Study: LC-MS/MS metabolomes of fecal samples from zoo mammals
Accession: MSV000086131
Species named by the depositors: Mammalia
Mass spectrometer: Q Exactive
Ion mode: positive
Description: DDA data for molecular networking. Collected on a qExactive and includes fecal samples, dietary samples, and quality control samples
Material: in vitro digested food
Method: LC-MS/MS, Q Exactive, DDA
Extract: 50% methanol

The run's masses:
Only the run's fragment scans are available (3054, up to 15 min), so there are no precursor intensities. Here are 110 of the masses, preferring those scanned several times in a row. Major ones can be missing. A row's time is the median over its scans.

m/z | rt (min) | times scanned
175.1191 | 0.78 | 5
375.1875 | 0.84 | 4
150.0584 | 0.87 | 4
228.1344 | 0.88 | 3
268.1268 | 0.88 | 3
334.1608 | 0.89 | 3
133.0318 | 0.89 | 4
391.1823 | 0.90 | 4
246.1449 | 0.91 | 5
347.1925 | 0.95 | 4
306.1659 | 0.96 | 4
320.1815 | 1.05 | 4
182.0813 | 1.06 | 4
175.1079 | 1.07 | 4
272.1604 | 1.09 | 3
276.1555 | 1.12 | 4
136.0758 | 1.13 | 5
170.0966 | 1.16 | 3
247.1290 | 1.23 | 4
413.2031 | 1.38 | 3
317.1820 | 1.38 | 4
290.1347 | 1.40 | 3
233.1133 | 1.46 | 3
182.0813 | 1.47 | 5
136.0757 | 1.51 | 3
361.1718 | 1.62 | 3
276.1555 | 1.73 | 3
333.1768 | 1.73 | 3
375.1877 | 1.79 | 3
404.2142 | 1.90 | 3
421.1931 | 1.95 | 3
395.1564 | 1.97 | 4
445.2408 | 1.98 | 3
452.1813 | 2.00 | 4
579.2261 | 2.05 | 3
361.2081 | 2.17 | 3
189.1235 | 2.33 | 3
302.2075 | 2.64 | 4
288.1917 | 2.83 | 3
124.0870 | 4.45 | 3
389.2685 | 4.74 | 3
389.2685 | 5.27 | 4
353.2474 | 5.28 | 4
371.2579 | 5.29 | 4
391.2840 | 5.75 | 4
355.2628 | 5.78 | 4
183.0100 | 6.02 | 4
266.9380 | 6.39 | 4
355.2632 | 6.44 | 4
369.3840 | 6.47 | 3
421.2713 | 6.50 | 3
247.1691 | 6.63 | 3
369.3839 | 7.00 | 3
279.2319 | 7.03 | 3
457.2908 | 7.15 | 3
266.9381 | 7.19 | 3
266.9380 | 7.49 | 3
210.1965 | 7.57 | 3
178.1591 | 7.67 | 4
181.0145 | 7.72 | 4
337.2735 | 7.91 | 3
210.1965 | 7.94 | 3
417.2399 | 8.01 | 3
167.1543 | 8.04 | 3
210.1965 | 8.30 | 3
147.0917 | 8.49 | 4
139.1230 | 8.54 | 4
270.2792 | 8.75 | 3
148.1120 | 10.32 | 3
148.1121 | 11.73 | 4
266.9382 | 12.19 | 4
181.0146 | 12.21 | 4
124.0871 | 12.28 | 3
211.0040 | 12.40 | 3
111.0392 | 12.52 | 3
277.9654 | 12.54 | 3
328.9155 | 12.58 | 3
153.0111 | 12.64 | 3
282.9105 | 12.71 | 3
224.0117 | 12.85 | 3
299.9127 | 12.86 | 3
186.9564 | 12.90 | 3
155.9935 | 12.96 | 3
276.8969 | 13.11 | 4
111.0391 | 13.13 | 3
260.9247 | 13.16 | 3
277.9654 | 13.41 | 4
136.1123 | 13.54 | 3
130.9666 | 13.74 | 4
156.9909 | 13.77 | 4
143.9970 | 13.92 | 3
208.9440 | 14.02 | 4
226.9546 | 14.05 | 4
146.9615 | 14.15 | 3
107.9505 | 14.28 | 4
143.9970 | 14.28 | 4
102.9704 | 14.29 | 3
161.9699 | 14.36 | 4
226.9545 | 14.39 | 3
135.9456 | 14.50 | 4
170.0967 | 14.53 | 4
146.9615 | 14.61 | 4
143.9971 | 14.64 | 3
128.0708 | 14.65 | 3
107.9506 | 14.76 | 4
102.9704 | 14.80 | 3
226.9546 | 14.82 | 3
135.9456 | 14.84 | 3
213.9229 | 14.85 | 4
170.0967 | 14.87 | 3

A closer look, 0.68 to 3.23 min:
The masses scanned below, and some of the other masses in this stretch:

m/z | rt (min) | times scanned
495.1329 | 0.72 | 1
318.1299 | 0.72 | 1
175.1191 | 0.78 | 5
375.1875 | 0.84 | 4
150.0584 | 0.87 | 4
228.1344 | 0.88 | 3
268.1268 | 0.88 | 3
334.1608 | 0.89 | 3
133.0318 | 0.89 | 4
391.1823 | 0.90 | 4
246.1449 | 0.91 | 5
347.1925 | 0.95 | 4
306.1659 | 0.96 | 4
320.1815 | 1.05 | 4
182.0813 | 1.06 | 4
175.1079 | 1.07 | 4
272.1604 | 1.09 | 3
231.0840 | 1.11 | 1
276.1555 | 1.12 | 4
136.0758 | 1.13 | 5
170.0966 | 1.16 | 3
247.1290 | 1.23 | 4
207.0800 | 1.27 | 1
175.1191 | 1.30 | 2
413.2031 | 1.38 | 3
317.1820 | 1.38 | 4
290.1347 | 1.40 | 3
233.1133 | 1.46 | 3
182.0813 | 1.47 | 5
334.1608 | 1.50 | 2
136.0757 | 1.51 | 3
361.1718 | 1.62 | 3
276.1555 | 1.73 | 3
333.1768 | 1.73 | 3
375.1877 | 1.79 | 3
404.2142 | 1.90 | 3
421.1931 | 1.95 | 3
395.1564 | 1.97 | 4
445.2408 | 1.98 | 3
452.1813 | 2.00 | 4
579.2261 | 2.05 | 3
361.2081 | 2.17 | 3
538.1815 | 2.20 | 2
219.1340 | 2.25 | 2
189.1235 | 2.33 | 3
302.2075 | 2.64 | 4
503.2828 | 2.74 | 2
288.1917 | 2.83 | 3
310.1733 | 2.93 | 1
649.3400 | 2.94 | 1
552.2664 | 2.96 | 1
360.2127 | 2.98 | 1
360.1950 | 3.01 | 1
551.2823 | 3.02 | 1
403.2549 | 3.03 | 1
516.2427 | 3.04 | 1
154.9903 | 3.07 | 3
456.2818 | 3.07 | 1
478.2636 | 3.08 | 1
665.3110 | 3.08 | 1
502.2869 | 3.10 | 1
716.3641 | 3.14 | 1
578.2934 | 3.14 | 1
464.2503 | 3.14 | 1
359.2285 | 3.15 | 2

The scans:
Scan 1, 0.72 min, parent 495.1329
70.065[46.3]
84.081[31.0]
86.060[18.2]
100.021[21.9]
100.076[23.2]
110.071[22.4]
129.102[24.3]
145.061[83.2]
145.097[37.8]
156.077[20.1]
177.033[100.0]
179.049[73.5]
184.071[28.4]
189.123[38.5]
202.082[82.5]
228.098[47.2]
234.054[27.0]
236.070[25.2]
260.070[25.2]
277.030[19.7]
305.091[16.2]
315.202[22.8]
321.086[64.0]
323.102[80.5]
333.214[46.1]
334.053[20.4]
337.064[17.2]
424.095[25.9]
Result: C16H27N6O8S2+; most likely C16H26N6O8S2 as [M+H]+. No structure assigned.
Peak assignments:
- 70.065: C4H8N+
- 84.081: C5H10N+
- 86.060: C4H8NO+
- 100.021: C4H6NS+
- 100.076: C5H10NO+
- 110.071: C5H8N3+
- 129.102: C6H13N2O+
- 145.061: C5H9N2O3+
- 145.097: C6H13N2O2+
- 156.077: C6H10N3O2+
- 184.071: C7H10N3O3+
- 189.123: C8H17N2O3+
- 202.082: C7H12N3O4+
- 228.098: C9H14N3O4+
- 260.070: C9H14N3O4S+
- 277.030: C9H13N2O4S2+
- 305.091: C10H17N4O5S+
- 315.202: C14H27N4O4+
- 321.086: C10H17N4O6S+
- 323.102: C10H19N4O6S+
- 334.053: C11H16N3O5S2+
- 337.064: C10H17N4O5S2+
- 424.095: C13H22N5O7S2+ loss of C3H5NO

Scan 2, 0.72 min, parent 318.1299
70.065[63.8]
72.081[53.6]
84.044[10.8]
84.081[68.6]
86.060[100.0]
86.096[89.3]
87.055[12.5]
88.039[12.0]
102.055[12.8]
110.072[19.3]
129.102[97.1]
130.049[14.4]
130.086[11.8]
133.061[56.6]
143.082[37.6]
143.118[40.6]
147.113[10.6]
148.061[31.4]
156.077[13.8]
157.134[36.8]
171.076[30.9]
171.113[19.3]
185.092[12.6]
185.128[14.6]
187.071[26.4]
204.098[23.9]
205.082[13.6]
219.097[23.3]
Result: Tentative composition C12H20N3O7+. Class: Carboxylic acids and derivatives.
Peak assignments:
- 70.065: C4H8N+
- 72.081: C4H10N+
- 84.044: C4H6NO+
- 84.081: C5H10N+
- 86.060: C4H8NO+
- 86.096: C5H12N+
- 87.055: C3H7N2O+
- 88.039: C3H6NO2+
- 102.055: C4H8NO2+
- 110.072: C5H8N3+
- 129.102: C6H13N2O+
- 130.049: C5H8NO3+
- 130.086: C6H12NO2+
- 133.061: C4H9N2O3+
- 143.082: C6H11N2O2+
- 143.118: C7H15N2O+
- 147.113: C6H15N2O2+
- 148.061: C5H10NO4+
- 156.077: C6H10N3O2+
- 157.134: C8H17N2O+
- 171.076: C7H11N2O3+
- 171.113: C8H15N2O2+
- 185.092: C8H13N2O3+
- 185.128: C9H17N2O2+
- 187.071: C7H11N2O4+
- 204.098: C7H14N3O4+
- 205.082: C7H13N2O5+
- 219.097: C8H15N2O5+ loss of C4H5NO2

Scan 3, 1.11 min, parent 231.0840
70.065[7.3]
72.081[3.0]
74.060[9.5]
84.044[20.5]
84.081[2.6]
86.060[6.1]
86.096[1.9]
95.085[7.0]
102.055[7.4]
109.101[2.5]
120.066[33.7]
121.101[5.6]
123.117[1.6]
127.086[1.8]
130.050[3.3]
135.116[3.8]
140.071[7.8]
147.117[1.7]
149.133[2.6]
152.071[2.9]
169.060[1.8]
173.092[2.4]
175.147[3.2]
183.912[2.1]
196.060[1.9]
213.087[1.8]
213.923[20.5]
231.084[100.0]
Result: Fragments with one fitting formula: 173.092 C7H13N2O3+, 140.071 C7H10NO2+, 120.066 C4H10NO3+, 102.055 C4H8NO2+, 86.060 C4H8NO+, 84.081 C5H10N+, 84.044 C4H6NO+, 74.060 C3H8NO+, 72.081 C4H10N+, 70.065 C4H8N+. Often a marker: 84.044 (glutamate or glutamine fragment), 70.065 (proline immonium); isomers are possible. No confident formula. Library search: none.

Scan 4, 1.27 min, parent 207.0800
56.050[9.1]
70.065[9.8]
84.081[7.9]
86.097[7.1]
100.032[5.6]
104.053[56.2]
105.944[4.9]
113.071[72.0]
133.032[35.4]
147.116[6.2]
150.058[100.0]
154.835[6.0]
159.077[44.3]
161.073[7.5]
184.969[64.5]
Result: [M+H]+ of C7H14N2O3S; probably Glycylmethionine, CSCCC(NC(=O)CN)C(=O)O or a near isomer.
Peak assignments:
- 56.050: C3H6N+
- 70.065: C4H8N+
- 84.081: C5H10N+
- 86.097: C5H12N+
- 104.053: C4H10NS+
- 113.071: C5H9N2O+ loss of C2H6O2S
- 133.032: C5H9O2S+ loss of C2H6N2O
- 150.058: C5H12NO2S+ loss of C2H3NO
- 159.077: C6H11N2O3+ loss of CH4S

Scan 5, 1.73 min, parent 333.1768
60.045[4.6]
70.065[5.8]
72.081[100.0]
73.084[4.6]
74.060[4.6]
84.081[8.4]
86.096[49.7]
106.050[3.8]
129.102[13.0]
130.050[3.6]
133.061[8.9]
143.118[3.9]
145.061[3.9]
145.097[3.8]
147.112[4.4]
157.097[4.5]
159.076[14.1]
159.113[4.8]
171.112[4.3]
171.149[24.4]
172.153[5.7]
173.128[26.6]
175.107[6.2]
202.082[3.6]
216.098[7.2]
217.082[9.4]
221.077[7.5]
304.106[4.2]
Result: [M+H]+ of C13H24N4O6; a weak lead is Ser-Gln-Val, CC(C)C(NC(=O)C(CCC(N)=O)NC(=O)C(N)CO)C(=O)O or something close to it. A better scan would help confirm this.
Peak assignments:
- 60.045: C2H6NO+
- 70.065: C4H8N+
- 72.081: C4H10N+
- 74.060: C3H8NO+
- 84.081: C5H10N+
- 86.096: C5H12N+
- 129.102: C6H13N2O+
- 133.061: C4H9N2O3+
- 147.112: C6H15N2O2+
- 157.097: C7H13N2O2+
- 159.076: C6H11N2O3+
- 159.113: C7H15N2O2+
- 171.112: C8H15N2O2+
- 171.149: C9H19N2O+
- 173.128: C8H17N2O2+
- 175.107: C7H15N2O3+
- 216.098: C8H14N3O4+
- 217.082: C8H13N2O5+
- 221.077: C7H13N2O6+

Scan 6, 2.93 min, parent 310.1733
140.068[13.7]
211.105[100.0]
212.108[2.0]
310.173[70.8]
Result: C13H25N3NaO4+; most likely C13H25N3O4 as [M+Na]+. No structure assigned. Class: Polypeptides.
Peak assignments:
- 140.068: C5H11NNaO2+
- 211.105: C8H16N2NaO3+ loss of C5H9NO
- 310.173: precursor

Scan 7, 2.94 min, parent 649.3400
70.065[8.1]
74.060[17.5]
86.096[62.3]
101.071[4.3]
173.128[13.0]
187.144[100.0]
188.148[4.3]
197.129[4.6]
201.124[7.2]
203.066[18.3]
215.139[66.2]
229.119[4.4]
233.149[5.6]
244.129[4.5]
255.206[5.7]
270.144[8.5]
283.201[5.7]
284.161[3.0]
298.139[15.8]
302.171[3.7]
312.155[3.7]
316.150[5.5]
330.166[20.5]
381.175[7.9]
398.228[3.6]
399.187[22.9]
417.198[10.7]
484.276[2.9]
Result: C27H49N6O12+; most likely C27H48N6O12 as [M+H]+. No structure assigned. Class: Carboxylic acids and derivatives.
Peak assignments:
- 70.065: C4H8N+
- 74.060: C3H8NO+
- 86.096: C5H12N+
- 101.071: C4H9N2O+
- 173.128: C8H17N2O2+
- 187.144: C9H19N2O2+
- 197.129: C10H17N2O2+
- 201.124: C9H17N2O3+
- 203.066: C7H11N2O5+
- 215.139: C10H19N2O3+
- 233.149: C10H21N2O4+
- 244.129: C10H18N3O4+
- 255.206: C14H27N2O2+
- 270.144: C12H20N3O4+
- 283.201: C15H27N2O3+
- 298.139: C13H20N3O5+
- 316.150: C13H22N3O6+
- 330.166: C14H24N3O6+
- 381.175: C16H29O10+

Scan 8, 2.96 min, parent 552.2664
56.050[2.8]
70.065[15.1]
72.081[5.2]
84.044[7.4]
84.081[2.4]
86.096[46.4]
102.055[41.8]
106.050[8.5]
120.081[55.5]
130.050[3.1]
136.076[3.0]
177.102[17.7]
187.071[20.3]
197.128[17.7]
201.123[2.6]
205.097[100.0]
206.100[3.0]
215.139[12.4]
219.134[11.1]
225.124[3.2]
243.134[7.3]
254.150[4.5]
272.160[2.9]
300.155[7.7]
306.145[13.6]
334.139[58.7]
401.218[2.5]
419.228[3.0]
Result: C25H38N5O9+; most likely C25H37N5O9 as [M+H]+. No structure assigned. Class: Polypeptides.
Candidates for C25H37N5O9 [M+H]+, with the chance of each:
- CCC(C)C(NC(=O)C(CCC(=O)O)NC(=O)CNC(=O)C(N)Cc1ccccc1)C(=O)NC(CO)C(=O)O (in silico) (0.19)
- something else (0.81)
Peak assignments:
- 70.065: C4H8N+
- 72.081: C4H10N+
- 84.044: C4H6NO+
- 86.096: C5H12N+
- 102.055: C4H8NO2+
- 106.050: C3H8NO3+
- 120.081: C8H10N+
- 177.102: C10H13N2O+
- 187.071: C7H11N2O4+
- 197.128: C10H17N2O2+
- 205.097: C11H13N2O2+
- 215.139: C10H19N2O3+
- 219.134: C9H19N2O4+
- 243.134: C11H19N2O4+
- 254.150: C12H20N3O3+
- 300.155: C13H22N3O5+
- 306.145: C15H20N3O4+
- 334.139: C16H20N3O5+

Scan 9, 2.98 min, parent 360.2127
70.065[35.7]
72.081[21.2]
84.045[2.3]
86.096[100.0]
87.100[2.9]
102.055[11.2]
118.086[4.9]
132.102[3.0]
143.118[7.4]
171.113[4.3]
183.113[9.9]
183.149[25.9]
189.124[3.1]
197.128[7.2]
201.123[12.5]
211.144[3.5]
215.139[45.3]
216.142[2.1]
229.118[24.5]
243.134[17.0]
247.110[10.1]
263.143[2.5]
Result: C16H30N3O6+; most likely C16H29N3O6 as [M+H]+. No structure assigned.
Candidates for C16H29N3O6 [M+H]+, with the chance of each:
- Ile-Glu-Val, CCC(C)C(N)C(=O)NC(CCC(=O)O)C(=O)NC(C(=O)O)C(C)C (0.43)
- Leu-Glu-Val, CC(C)CC(N)C(=O)NC(CCC(=O)O)C(=O)NC(C(=O)O)C(C)C (0.09)
- something else (0.48)
Peak assignments:
- 70.065: C4H8N+
- 72.081: C4H10N+
- 86.096: C5H12N+
- 102.055: C4H8NO2+
- 118.086: C5H12NO2+
- 143.118: C7H15N2O+
- 171.113: C8H15N2O2+
- 183.113: C9H15N2O2+
- 183.149: C10H19N2O+
- 197.128: C10H17N2O2+
- 201.123: C9H17N2O3+
- 215.139: C10H19N2O3+
- 229.118: C10H17N2O4+
- 243.134: C11H19N2O4+

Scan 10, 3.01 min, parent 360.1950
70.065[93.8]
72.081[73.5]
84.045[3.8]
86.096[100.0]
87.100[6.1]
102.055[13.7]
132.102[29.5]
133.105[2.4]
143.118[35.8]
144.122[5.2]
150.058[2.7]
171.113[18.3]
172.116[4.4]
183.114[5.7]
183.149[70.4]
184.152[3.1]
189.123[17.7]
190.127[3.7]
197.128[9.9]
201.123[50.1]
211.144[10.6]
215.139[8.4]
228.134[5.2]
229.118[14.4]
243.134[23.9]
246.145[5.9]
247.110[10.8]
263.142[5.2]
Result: C16H30N3O4S+; most likely C16H29N3O4S as [M+H]+. No structure assigned.
Candidates for C16H29N3O4S [M+H]+, with the chance of each:
- Pro-Ile-Met, CCC(C)C(NC(=O)C1CCCN1)C(=O)NC(CCSC)C(=O)O (0.16)
- something else (0.84)
Peak assignments:
- 70.065: C4H8N+
- 72.081: C4H10N+
- 86.096: C5H12N+
- 102.055: C4H8NO2+
- 132.102: C6H14NO2+
- 143.118: C7H15N2O+
- 171.113: C8H15N2O2+
- 183.149: C10H19N2O+
- 189.123: C8H17N2O3+
- 197.128: C10H17N2O2+
- 201.123: C9H17N2O3+
- 211.144: C11H19N2O2+
- 215.139: C10H19N2O3+
- 228.134: C10H18N3O3+
- 229.118: C10H17N2O4+
- 243.134: C11H19N2O4+
- 246.145: C10H20N3O4+
- 247.110: C10H19N2O3S+
- 263.142: C11H23N2O3S+ loss of C5H7NO

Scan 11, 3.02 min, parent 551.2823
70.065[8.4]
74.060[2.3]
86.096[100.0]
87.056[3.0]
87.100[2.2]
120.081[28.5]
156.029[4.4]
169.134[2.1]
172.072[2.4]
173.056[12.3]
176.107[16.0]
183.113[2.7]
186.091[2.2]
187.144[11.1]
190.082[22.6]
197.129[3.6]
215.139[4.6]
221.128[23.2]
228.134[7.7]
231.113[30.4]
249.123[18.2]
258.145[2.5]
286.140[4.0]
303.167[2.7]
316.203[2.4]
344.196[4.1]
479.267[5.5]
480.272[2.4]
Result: C25H39N6O8+; most likely C25H38N6O8 as [M+H]+. No structure assigned.
Candidates for C25H38N6O8 [M+H]+, with the chance of each:
- CCC(C)C(NC(=O)C(NC(=O)C(N)Cc1ccccc1)C(C)O)C(=O)NC(CC(N)=O)C(=O)NCC(=O)O (in silico) (0.10)
- something else (0.90)
Peak assignments:
- 70.065: C4H8N+
- 86.096: C5H12N+
- 120.081: C8H10N+
- 156.029: C6H6NO4+
- 173.056: C6H9N2O4+
- 176.107: C11H14NO+
- 187.144: C9H19N2O2+
- 190.082: C6H12N3O4+
- 215.139: C10H19N2O3+
- 221.128: C12H17N2O2+
- 228.134: C10H18N3O3+
- 231.113: C13H15N2O2+
- 249.123: C13H17N2O3+
- 286.140: C12H20N3O5+

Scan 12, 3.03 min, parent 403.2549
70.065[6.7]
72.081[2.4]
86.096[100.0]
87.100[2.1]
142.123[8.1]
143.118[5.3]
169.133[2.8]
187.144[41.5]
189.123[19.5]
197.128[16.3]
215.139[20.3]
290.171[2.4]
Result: C18H35N4O6+; most likely C18H34N4O6 as [M+H]+. No structure assigned.
Peak assignments:
- 70.065: C4H8N+
- 86.096: C5H12N+
- 142.123: C8H16NO+
- 143.118: C7H15N2O+
- 187.144: C9H19N2O2+
- 189.123: C8H17N2O3+
- 197.128: C10H17N2O2+
- 215.139: C10H19N2O3+

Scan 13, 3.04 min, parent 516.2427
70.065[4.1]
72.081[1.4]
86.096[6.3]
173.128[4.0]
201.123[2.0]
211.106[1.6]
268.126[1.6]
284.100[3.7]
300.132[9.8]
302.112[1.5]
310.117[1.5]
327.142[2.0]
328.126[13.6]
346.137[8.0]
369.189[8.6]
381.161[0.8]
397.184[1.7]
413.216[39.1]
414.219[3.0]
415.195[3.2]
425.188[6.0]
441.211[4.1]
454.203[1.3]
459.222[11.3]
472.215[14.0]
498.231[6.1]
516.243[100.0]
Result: C23H35N5NaO7+; most likely C23H35N5O7 as [M+Na]+. No structure assigned. Class: Polypeptides.
Peak assignments:
- 70.065: C4H8N+
- 86.096: C5H12N+
- 173.128: C8H17N2O2+
- 201.123: C9H17N2O3+
- 211.106: C8H16N2NaO3+
- 268.126: C10H19N3NaO4+
- 284.100: C13H15N3NaO3+
- 300.132: C14H19N3NaO3+
- 328.126: C15H19N3NaO4+
- 346.137: C15H21N3NaO5+
- 397.184: C19H26N4NaO4+
- 413.216: C20H30N4NaO4+
- 415.195: C19H28N4NaO5+
- 425.188: C16H28N5NaO7+•
- 441.211: C21H30N4NaO5+ loss of C2H5NO2
- 459.222: C21H32N4NaO6+ loss of C2H3NO
- 498.231: C23H33N5NaO6+ loss of H2O
- 516.243: precursor

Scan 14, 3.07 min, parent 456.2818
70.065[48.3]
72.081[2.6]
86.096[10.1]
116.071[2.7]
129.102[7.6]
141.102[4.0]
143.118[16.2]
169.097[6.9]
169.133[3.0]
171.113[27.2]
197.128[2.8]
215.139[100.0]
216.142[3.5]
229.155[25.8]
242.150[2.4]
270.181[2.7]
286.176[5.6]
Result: [M+H]+ of C21H37N5O6; a weak lead is CC(N)C(=O)NC(C)C(=O)N1CCCC1C(=O)NC(C(=O)NC(C(=O)O)C(C)C)C(C)C or something close to it. Class: Polypeptides.
Peak assignments:
- 70.065: C4H8N+
- 86.096: C5H12N+
- 129.102: C6H13N2O+
- 143.118: C7H15N2O+
- 169.097: C8H13N2O2+
- 171.113: C8H15N2O2+
- 215.139: C10H19N2O3+
- 229.155: C11H21N2O3+
- 286.176: C13H24N3O4+

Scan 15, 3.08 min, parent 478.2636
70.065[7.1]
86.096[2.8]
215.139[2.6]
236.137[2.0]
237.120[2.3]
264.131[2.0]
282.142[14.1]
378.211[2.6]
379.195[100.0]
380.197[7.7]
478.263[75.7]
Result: Appears at about the same time as scan 14, and together they fit one molecule, C21H37N5O6, as [M+H]+ there and [M+Na]+ here. The ion is then C21H37N5NaO6+.
Peak assignments:
- 70.065: C4H8N+
- 282.142: C11H21N3NaO4+
- 379.195: C16H28N4NaO5+ loss of C5H9NO
- 478.263: precursor

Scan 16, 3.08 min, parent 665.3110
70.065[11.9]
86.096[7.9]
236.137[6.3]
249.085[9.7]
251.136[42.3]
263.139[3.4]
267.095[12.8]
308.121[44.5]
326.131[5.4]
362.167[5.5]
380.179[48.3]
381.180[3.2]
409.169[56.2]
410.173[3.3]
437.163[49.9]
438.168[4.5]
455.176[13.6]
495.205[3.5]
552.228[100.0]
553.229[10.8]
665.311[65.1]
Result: C28H46N6NaO11+; most likely C28H46N6O11 as [M+Na]+. No structure assigned. Class: Polypeptides.
Peak assignments:
- 70.065: C4H8N+
- 86.096: C5H12N+
- 236.137: C10H19N3NaO2+
- 249.085: C10H14N2NaO4+
- 251.136: C11H20N2NaO3+
- 267.095: C10H16N2NaO5+
- 308.121: C12H19N3NaO5+
- 362.167: C13H24N5O7+
- 380.179: C16H27N3NaO6+
- 455.176: C17H28N4NaO9+
- 552.228: C22H35N5NaO10+
- 665.311: precursor

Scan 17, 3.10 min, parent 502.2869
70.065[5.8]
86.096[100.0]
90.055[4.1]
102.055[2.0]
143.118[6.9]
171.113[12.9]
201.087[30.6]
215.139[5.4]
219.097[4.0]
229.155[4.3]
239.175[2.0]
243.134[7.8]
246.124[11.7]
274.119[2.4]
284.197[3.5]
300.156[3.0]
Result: C22H40N5O8+; most likely C22H39N5O8 as [M+H]+. No structure assigned.
Candidates for C22H39N5O8 [M+H]+, with the chance of each:
- CCC(C)C(N)C(=O)NCC(=O)NC(CC(C)C)C(=O)NC(CCC(=O)O)C(=O)NC(C)C(=O)O (in silico) (0.05)
- CCC(C)C(N)C(=O)NCC(=O)NC(C(=O)NC(CCC(=O)O)C(=O)NC(C)C(=O)O)C(C)CC (in silico) (0.05)
- something else (0.90)
Peak assignments:
- 70.065: C4H8N+
- 86.096: C5H12N+
- 90.055: C3H8NO2+
- 143.118: C7H15N2O+
- 171.113: C8H15N2O2+
- 201.087: C8H13N2O4+
- 215.139: C10H19N2O3+
- 229.155: C11H21N2O3+
- 243.134: C11H19N2O4+
- 246.124: C13H16N3O2+

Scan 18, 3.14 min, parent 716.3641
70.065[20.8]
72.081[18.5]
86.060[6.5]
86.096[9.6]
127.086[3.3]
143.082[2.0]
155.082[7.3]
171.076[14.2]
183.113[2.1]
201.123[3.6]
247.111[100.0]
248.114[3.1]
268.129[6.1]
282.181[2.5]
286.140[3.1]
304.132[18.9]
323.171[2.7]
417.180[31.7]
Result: C31H54N7O10S+; most likely C31H53N7O10S as [M+H]+. No structure assigned. Class: Carboxylic acids and derivatives.
Peak assignments:
- 70.065: C4H8N+
- 72.081: C4H10N+
- 86.060: C4H8NO+
- 86.096: C5H12N+
- 155.082: C7H11N2O2+
- 171.076: C7H11N2O3+
- 268.129: C12H18N3O4+

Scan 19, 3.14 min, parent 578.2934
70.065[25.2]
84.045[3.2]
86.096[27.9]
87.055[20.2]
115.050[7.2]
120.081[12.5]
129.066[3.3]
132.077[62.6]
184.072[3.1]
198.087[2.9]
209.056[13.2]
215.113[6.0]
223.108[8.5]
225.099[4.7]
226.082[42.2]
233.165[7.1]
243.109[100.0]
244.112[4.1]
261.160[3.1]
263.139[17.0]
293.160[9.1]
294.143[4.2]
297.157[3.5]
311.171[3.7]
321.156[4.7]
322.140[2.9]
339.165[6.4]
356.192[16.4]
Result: C26H40N7O8+; most likely C26H39N7O8 as [M+H]+. No structure assigned. Class: Polypeptides.
Candidates for C26H39N7O8 [M+H]+, with the chance of each:
- CC(C)CC(NC(=O)C(CCC(N)=O)NC(=O)C(N)CC(N)=O)C(=O)NC(Cc1ccccc1)C(=O)NCC(=O)O (in silico) (0.13)
- something else (0.87)
Peak assignments:
- 70.065: C4H8N+
- 86.096: C5H12N+
- 87.055: C3H7N2O+
- 115.050: C4H7N2O2+
- 120.081: C8H10N+
- 132.077: C4H10N3O2+
- 209.056: C9H9N2O4+
- 215.113: C8H15N4O3+
- 223.108: C11H15N2O3+
- 225.099: C9H13N4O3+
- 226.082: C9H12N3O4+
- 233.165: C14H21N2O+
- 243.109: C9H15N4O4+
- 263.139: C14H19N2O3+
- 321.156: C15H21N4O4+
- 356.192: C15H26N5O5+

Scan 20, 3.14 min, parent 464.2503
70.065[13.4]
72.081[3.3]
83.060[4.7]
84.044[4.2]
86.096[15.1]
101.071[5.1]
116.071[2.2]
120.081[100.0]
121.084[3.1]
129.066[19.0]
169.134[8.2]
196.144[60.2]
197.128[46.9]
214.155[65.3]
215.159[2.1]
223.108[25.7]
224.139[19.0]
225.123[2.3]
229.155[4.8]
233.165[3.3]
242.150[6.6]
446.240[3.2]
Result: C22H34N5O6+; most likely C22H33N5O6 as [M+H]+. No structure assigned. Class: Polypeptides.
Candidates for C22H33N5O6 [M+H]+, with the chance of each:
- CCC(C)C(NC(=O)C(N)CCC(N)=O)C(=O)NC(Cc1ccccc1)C(=O)NCC(=O)O (in silico) (0.16)
- CC(C)CC(NC(=O)C(N)CCC(N)=O)C(=O)NC(Cc1ccccc1)C(=O)NCC(=O)O (in silico) (0.05)
- something else (0.79)
Peak assignments:
- 70.065: C4H8N+
- 83.060: C4H7N2+
- 84.044: C4H6NO+
- 86.096: C5H12N+
- 101.071: C4H9N2O+
- 120.081: C8H10N+
- 129.066: C5H9N2O2+
- 169.134: C9H17N2O+
- 196.144: C10H18N3O+
- 197.128: C10H17N2O2+
- 214.155: C10H20N3O2+
- 223.108: C11H15N2O3+
- 224.139: C11H18N3O2+
- 229.155: C11H21N2O3+
- 242.150: C11H20N3O3+

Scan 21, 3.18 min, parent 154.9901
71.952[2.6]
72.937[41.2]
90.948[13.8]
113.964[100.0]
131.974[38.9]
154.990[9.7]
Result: Likely inorganic or metal-containing ion.

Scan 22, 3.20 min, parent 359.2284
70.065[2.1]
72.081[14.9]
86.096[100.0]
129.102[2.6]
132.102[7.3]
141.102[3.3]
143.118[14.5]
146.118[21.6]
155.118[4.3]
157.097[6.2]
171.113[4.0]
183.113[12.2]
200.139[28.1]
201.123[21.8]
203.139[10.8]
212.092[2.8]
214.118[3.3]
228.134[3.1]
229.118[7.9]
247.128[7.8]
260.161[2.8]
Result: [M+H]+ of C16H30N4O5; a weak lead is Asn-Ile-Leu, CCC(C)C(NC(=O)C(N)CC(N)=O)C(=O)NC(CC(C)C)C(=O)O or something close to it. Class: Polypeptides.
Peak assignments:
- 72.081: C4H10N+
- 86.096: C5H12N+
- 132.102: C6H14NO2+
- 143.118: C7H15N2O+
- 146.118: C7H16NO2+
- 155.118: C8H15N2O+
- 157.097: C7H13N2O2+
- 171.113: C8H15N2O2+
- 183.113: C9H15N2O2+
- 200.139: C9H18N3O2+
- 201.123: C9H17N2O3+
- 203.139: C9H19N2O3+
- 229.118: C10H17N2O4+
- 247.128: C10H19N2O5+

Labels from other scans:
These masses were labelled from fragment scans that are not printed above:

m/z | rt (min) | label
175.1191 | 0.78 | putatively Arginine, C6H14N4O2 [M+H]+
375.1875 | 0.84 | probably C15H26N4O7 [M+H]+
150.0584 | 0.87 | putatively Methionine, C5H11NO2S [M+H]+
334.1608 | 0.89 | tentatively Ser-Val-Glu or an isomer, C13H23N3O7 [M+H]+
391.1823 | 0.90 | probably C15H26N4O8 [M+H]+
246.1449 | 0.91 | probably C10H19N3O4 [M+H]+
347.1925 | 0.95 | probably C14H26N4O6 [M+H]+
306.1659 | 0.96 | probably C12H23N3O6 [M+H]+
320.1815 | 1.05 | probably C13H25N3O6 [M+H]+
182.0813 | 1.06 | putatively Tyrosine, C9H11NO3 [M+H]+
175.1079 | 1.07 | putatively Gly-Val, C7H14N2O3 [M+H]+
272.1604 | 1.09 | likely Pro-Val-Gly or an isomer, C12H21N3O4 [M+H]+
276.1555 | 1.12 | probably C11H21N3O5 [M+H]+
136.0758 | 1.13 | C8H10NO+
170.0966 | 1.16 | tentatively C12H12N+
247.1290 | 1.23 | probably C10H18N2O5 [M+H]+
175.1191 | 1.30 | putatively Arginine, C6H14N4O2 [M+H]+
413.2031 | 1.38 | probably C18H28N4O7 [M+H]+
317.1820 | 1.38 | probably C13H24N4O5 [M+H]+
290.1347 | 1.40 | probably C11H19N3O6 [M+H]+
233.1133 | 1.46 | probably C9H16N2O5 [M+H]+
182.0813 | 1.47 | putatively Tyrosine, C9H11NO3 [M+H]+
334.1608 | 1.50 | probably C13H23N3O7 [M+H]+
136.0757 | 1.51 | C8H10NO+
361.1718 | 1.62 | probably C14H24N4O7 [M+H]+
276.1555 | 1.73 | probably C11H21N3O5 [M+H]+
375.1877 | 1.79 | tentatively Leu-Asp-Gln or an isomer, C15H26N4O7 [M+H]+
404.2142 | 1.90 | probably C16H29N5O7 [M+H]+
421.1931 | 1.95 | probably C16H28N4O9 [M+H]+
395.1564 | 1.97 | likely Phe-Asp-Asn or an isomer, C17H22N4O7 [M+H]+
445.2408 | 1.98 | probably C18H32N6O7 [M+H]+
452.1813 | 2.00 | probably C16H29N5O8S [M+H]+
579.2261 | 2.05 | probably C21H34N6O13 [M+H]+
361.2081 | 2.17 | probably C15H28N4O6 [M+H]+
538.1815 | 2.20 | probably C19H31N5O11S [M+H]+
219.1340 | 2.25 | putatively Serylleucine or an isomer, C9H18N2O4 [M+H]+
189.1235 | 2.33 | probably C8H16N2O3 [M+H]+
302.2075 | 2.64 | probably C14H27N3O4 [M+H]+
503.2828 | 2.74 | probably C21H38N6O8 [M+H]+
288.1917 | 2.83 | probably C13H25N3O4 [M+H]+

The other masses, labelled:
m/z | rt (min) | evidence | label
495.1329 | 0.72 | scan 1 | probably C16H26N6O8S2 [M+H]+
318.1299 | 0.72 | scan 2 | tentatively C12H20N3O7+
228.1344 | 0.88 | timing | probably [M+H-H2O]+ of the molecule that gives 246.1449 (C10H19N3O4)
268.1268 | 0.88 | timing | probably [M+Na]+ of the molecule that gives 246.1449 (C10H19N3O4)
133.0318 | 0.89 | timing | probably [M+H-NH3]+ of the molecule that gives 150.0584 (putatively Methionine)
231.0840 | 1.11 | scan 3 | unknown
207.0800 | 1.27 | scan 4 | likely Glycylmethionine or an isomer, C7H14N2O3S [M+H]+
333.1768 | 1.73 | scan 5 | tentatively Ser-Gln-Val or an isomer, C13H24N4O6 [M+H]+
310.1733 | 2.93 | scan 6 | probably C13H25N3O4 [M+Na]+
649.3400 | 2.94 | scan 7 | probably C27H48N6O12 [M+H]+
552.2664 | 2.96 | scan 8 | probably C25H37N5O9 [M+H]+
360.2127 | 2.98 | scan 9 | probably C16H29N3O6 [M+H]+
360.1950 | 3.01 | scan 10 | probably C16H29N3O4S [M+H]+
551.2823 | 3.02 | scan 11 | probably C25H38N6O8 [M+H]+
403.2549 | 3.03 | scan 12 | probably C18H34N4O6 [M+H]+
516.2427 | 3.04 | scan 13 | probably C23H35N5O7 [M+Na]+
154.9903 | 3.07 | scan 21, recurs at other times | probably an inorganic or metal-containing ion (perhaps background, or a peak's tail)
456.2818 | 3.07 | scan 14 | tentatively CC(N)C(=O)NC(C)C(=O)N1CCCC1C(=O)NC(C(=O)NC(C(=O)O)C(C)C)C(C)C or an isomer, C21H37N5O6 [M+H]+
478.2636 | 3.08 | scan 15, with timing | probably [M+Na]+ of the molecule that gives 456.2818 (C21H37N5O6)
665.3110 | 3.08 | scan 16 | probably C28H46N6O11 [M+Na]+
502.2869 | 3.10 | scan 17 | probably C22H39N5O8 [M+H]+
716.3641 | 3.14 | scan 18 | probably C31H53N7O10S [M+H]+
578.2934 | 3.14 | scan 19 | probably C26H39N7O8 [M+H]+
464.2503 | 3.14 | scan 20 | probably C22H33N5O6 [M+H]+
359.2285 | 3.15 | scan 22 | tentatively Asn-Ile-Leu or an isomer, C16H30N4O5 [M+H]+

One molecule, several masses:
- At 0.87 min, 2 masses probably come from one molecule, putatively Methionine (C5H11NO2S): 150.0584 [M+H]+ and 133.0318 [M+H-NH3]+.
- At 0.91 min, 3 masses probably come from one molecule, C10H19N3O4: 246.1449 [M+H]+, 268.1268 [M+Na]+ and 228.1344 [M+H-H2O]+.
- At 3.07 min, 2 masses probably come from one molecule, tentatively CC(N)C(=O)NC(C)C(=O)N1CCCC1C(=O)NC(C(=O)NC(C(=O)O)C(C)C)C(C)C or an isomer (C21H37N5O6): 456.2818 [M+H]+ and 478.2636 [M+Na]+.